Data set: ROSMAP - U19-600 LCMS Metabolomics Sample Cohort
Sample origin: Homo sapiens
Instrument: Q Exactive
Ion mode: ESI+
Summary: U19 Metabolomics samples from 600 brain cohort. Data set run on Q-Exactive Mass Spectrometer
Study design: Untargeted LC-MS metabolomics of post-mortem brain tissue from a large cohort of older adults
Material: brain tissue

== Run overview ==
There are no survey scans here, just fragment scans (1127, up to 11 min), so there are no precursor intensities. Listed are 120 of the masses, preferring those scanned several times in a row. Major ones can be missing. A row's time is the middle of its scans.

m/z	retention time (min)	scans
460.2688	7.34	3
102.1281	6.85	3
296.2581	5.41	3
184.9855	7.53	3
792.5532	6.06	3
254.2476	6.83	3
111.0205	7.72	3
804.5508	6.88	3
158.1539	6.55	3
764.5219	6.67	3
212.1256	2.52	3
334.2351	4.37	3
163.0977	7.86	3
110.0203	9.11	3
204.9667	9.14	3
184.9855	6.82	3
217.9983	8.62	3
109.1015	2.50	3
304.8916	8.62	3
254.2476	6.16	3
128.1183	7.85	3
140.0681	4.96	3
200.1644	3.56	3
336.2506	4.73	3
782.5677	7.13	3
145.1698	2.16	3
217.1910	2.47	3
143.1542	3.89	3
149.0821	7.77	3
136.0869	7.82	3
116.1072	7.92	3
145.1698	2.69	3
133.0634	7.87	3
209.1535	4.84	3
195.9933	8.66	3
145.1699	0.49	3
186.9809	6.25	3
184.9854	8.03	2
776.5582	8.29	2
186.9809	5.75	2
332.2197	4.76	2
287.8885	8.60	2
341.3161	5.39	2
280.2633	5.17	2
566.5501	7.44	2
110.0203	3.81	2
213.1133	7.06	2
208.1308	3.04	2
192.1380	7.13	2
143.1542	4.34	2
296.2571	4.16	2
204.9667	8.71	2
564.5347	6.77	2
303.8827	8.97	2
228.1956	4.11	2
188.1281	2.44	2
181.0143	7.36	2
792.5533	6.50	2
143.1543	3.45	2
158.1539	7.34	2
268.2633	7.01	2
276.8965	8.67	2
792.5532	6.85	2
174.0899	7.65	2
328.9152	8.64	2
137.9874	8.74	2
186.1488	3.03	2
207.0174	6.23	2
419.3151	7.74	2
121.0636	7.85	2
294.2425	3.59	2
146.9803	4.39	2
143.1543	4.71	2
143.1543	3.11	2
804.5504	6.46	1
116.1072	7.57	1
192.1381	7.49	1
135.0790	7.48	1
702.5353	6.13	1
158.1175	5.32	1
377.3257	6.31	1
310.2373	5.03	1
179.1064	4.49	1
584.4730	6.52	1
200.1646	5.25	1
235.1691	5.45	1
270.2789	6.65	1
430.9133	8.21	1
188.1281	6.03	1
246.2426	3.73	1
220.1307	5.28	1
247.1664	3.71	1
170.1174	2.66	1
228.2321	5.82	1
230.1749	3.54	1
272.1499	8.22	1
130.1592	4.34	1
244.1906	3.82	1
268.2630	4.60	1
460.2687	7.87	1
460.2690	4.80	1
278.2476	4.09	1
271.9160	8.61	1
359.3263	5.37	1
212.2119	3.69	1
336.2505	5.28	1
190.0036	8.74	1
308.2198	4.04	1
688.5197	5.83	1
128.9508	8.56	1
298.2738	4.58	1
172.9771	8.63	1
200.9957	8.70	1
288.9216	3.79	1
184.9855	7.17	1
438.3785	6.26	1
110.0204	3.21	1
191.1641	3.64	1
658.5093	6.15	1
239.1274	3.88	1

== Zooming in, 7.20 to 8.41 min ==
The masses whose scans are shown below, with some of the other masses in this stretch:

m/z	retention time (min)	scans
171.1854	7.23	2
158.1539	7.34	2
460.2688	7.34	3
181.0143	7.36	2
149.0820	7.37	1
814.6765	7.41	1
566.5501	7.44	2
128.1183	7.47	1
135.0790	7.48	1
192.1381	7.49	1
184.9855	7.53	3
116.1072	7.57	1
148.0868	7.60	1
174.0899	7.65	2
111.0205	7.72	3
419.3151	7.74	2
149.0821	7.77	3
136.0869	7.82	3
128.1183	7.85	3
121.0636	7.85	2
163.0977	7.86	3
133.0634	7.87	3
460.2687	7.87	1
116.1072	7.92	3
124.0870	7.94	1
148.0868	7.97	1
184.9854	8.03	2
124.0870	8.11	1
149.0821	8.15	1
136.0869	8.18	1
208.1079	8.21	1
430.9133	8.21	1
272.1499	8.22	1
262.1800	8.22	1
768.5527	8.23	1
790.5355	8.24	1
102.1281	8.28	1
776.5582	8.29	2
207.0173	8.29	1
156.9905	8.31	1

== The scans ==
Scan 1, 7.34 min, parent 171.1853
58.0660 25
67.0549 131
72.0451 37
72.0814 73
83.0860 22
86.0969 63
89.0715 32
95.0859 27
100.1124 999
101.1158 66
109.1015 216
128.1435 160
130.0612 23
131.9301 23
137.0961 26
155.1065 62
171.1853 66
Ion C10H23N2+, likely [M+H]+ of C10H22N2; structure open.
Fragment ions: 67.0549 = C5H7+; 72.0814 = C4H10N+; 86.0969 = C5H12N+; 100.1124 = C6H14N+; 128.1435 = C8H18N+; 171.1853 = C10H23N2+ precursor

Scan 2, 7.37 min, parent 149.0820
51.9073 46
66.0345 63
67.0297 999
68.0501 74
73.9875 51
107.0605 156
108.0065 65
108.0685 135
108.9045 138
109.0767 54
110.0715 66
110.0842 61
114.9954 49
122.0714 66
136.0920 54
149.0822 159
Composition C7H9N4+; not identified further.
Fragment ions: 66.0345 = C4H4N+; 67.0297 = C3H3N2+; 68.0501 = C4H6N+; 107.0605 = C6H7N2+; 108.0685 = C6H8N2+•; 109.0767 = C6H9N2+; 110.0715 = C5H8N3+; 122.0714 = C6H8N3+; 149.0822 = C7H9N4+ precursor

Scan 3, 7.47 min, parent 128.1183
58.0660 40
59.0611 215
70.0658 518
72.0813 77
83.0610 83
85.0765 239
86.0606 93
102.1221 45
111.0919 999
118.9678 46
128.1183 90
Composition C6H14N3+; not identified further.
Candidates for C6H13N3 [M+H]+, with the chance of each: 2-(2-methyl-4,5-dihydroimidazol-1-yl)ethanamine, CC1=NCCN1CCN (0.10); something else (0.90)
Fragment ions: 59.0611 = C2H7N2+; 70.0658 = C4H8N+; 72.0813 = C4H10N+; 83.0610 = C4H7N2+; 85.0765 = C4H9N2+; 111.0919 = C6H11N2+; 128.1183 = C6H14N3+ precursor

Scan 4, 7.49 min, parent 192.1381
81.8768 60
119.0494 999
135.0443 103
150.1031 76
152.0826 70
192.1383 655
Composition C12H18NO+; not identified further.
Fragment ions: 119.0494 = C8H7O+; 192.1383 = C12H18NO+ precursor

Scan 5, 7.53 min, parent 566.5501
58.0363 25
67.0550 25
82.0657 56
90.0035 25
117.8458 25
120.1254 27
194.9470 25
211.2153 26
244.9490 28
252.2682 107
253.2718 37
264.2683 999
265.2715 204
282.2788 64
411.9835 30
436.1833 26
Lipid: Cer 18:1;O2/18:0 (C36H71NO3, [M+H]+).
Fragment ions: 82.0657 = C5H8N+; 252.2682 = C17H34N+; 264.2683 = C18H34N+; 282.2788 = C18H36NO+

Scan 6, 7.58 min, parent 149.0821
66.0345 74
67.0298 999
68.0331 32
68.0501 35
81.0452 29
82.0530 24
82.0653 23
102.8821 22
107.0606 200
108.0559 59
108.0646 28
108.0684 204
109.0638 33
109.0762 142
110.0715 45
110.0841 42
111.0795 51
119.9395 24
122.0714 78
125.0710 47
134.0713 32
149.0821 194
Composition C7H9N4+; not identified further.
Fragment ions: 66.0345 = C4H4N+; 67.0298 = C3H3N2+; 107.0606 = C6H7N2+; 108.0559 = C5H6N3+; 108.0684 = C6H8N2+•; 109.0762 = C6H9N2+; 122.0714 = C6H8N3+; 149.0821 = C7H9N4+ precursor

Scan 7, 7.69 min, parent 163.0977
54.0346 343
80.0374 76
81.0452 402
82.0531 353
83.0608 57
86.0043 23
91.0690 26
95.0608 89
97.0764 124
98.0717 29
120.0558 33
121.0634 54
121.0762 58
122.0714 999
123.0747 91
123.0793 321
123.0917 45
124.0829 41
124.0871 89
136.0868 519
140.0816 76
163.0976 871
Composition C8H11N4+; not identified further.
Fragment ions: 54.0346 = C3H4N+; 81.0452 = C4H5N2+; 83.0608 = C4H7N2+; 95.0608 = C5H7N2+; 97.0764 = C5H9N2+; 121.0762 = C7H9N2+; 122.0714 = C6H8N3+; 123.0793 = C6H9N3+•; 123.0917 = C7H11N2+; 124.0871 = C6H10N3+; 136.0868 = C7H10N3+; 163.0976 = C8H11N4+ precursor

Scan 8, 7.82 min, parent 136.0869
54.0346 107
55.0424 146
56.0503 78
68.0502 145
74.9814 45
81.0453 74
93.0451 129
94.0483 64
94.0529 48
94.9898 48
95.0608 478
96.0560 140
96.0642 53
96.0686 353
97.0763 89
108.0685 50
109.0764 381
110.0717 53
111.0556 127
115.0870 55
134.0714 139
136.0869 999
Composition C7H10N3+; not identified further.
Fragment ions: 54.0346 = C3H4N+; 56.0503 = C3H6N+; 68.0502 = C4H6N+; 81.0453 = C4H5N2+; 93.0451 = C5H5N2+; 94.0529 = C5H6N2+•; 95.0608 = C5H7N2+; 96.0560 = C4H6N3+; 97.0763 = C5H9N2+; 108.0685 = C6H8N2+•; 109.0764 = C6H9N2+; 110.0717 = C5H8N3+; 136.0869 = C7H10N3+ precursor

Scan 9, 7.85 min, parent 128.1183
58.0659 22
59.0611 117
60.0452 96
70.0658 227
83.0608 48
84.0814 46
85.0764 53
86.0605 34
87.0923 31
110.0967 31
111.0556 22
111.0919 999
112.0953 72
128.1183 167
Composition C6H14N3+; not identified further.
Candidates for C6H13N3 [M+H]+, with the chance of each: 2-(2-methyl-4,5-dihydroimidazol-1-yl)ethanamine, CC1=NCCN1CCN (0.10); something else (0.90)
Fragment ions: 59.0611 = C2H7N2+; 70.0658 = C4H8N+; 83.0608 = C4H7N2+; 84.0814 = C5H10N+; 85.0764 = C4H9N2+; 111.0919 = C6H11N2+; 128.1183 = C6H14N3+ precursor

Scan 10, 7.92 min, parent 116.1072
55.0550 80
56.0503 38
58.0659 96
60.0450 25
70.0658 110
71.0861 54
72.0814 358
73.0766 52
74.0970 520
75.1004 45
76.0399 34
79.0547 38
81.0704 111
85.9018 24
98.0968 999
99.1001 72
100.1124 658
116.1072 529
Composition C6H14NO+; not identified further.
Fragment ions: 55.0550 = C4H7+; 58.0659 = C3H8N+; 70.0658 = C4H8N+; 71.0861 = C5H11+; 72.0814 = C4H10N+; 74.0970 = C4H12N+; 81.0704 = C6H9+; 98.0968 = C6H12N+; 116.1072 = C6H14NO+ precursor

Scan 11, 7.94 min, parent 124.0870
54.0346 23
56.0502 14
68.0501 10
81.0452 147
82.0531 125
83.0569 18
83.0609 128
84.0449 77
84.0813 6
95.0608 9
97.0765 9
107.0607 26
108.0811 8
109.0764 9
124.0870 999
Composition C6H10N3+; not identified further.
Fragment ions: 54.0346 = C3H4N+; 56.0502 = C3H6N+; 68.0501 = C4H6N+; 81.0452 = C4H5N2+; 83.0609 = C4H7N2+; 84.0813 = C5H10N+; 95.0608 = C5H7N2+; 97.0765 = C5H9N2+; 107.0607 = C6H7N2+; 124.0870 = C6H10N3+ precursor

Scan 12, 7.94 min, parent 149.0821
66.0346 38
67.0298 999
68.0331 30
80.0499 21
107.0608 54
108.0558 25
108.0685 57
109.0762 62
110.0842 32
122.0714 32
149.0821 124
Composition C7H9N4+; not identified further.
Fragment ions: 67.0298 = C3H3N2+; 107.0608 = C6H7N2+; 109.0762 = C6H9N2+; 149.0821 = C7H9N4+ precursor

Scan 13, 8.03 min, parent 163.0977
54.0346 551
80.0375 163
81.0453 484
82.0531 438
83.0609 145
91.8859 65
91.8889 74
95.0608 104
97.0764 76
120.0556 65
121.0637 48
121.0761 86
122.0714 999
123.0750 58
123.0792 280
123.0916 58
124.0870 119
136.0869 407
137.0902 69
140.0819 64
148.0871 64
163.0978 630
Composition C8H11N4+; not identified further.
Fragment ions: 54.0346 = C3H4N+; 80.0375 = C4H4N2+•; 81.0453 = C4H5N2+; 83.0609 = C4H7N2+; 95.0608 = C5H7N2+; 97.0764 = C5H9N2+; 120.0556 = C6H6N3+; 121.0761 = C7H9N2+; 122.0714 = C6H8N3+; 123.0792 = C6H9N3+•; 123.0916 = C7H11N2+; 124.0870 = C6H10N3+; 136.0869 = C7H10N3+; 163.0978 = C8H11N4+ precursor

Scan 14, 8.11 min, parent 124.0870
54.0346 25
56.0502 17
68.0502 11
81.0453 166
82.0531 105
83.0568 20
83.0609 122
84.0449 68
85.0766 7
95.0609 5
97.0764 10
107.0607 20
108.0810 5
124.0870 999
Composition C6H10N3+; not identified further.
Fragment ions: 54.0346 = C3H4N+; 56.0502 = C3H6N+; 68.0502 = C4H6N+; 81.0453 = C4H5N2+; 83.0609 = C4H7N2+; 85.0766 = C4H9N2+; 97.0764 = C5H9N2+; 107.0607 = C6H7N2+; 124.0870 = C6H10N3+ precursor

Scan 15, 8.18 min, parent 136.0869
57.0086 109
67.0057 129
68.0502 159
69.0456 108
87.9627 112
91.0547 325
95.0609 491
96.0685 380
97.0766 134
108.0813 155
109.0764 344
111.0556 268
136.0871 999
Composition C7H10N3+; not identified further.
Fragment ions: 68.0502 = C4H6N+; 69.0456 = C3H5N2+; 95.0609 = C5H7N2+; 97.0766 = C5H9N2+; 109.0764 = C6H9N2+; 136.0871 = C7H10N3+ precursor

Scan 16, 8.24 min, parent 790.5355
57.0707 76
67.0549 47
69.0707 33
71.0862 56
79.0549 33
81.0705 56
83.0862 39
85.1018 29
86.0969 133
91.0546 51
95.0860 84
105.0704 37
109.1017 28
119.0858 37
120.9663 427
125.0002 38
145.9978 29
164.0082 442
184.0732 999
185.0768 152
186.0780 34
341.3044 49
Best ion formula, uncertain: C43H78NNaO8P+.
Fragment ions: 57.0707 = C4H9+; 67.0549 = C5H7+; 71.0862 = C5H11+; 81.0705 = C6H9+; 86.0969 = C5H12N+; 91.0546 = C7H7+; 95.0860 = C7H11+; 164.0082 = C2H8NNaO4P+; 341.3044 = C21H41O3+

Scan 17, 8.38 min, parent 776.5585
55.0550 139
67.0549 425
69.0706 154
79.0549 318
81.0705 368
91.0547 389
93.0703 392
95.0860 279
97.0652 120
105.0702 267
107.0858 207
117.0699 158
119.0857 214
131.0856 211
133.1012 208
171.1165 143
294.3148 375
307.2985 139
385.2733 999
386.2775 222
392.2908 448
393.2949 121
Composition C45H79NO7P+; not identified further. Class: Glycerophospholipids.
Fragment ions: 55.0550 = C4H7+; 67.0549 = C5H7+; 69.0706 = C5H9+; 79.0549 = C6H7+; 81.0705 = C6H9+; 91.0547 = C7H7+; 93.0703 = C7H9+; 95.0860 = C7H11+; 97.0652 = C6H9O+; 105.0702 = C8H9+; 107.0858 = C8H11+; 117.0699 = C9H9+; 119.0857 = C9H11+; 131.0856 = C10H11+; 133.1012 = C10H13+; 171.1165 = C13H15+

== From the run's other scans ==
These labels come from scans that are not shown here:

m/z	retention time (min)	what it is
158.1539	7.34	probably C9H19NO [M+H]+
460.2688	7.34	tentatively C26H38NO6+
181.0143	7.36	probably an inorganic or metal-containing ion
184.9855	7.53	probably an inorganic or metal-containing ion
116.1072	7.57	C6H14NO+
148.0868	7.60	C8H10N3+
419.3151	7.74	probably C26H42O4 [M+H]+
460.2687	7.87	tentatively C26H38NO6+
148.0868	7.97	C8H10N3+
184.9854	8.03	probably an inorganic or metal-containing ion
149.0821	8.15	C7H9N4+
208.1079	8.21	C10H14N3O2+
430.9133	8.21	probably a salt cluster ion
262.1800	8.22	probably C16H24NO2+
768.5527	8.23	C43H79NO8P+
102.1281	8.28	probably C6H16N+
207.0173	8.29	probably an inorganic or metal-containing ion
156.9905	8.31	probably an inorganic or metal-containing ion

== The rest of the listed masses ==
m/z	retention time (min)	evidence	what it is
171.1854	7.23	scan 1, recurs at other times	probably C10H22N2 [M+H]+ (perhaps background, or a peak's tail)
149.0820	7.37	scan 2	C7H9N4+
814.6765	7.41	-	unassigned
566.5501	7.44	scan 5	Cer 18:1;O2/18:0, C36H71NO3 [M+H]+
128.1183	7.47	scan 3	C6H14N3+
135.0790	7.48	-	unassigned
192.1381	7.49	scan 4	C12H18NO+
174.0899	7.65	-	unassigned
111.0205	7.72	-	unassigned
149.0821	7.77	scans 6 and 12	C7H9N4+
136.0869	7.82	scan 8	C7H10N3+
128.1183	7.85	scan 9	C6H14N3+
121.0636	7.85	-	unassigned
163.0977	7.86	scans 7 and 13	C8H11N4+
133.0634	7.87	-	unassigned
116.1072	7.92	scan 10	C6H14NO+
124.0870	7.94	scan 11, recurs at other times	C6H10N3+ (perhaps background, or a peak's tail)
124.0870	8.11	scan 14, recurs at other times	C6H10N3+ (perhaps background, or a peak's tail)
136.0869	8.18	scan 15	C7H10N3+
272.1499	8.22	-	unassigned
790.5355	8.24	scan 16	tentatively C43H78NNaO8P+
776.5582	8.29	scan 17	C45H79NO7P+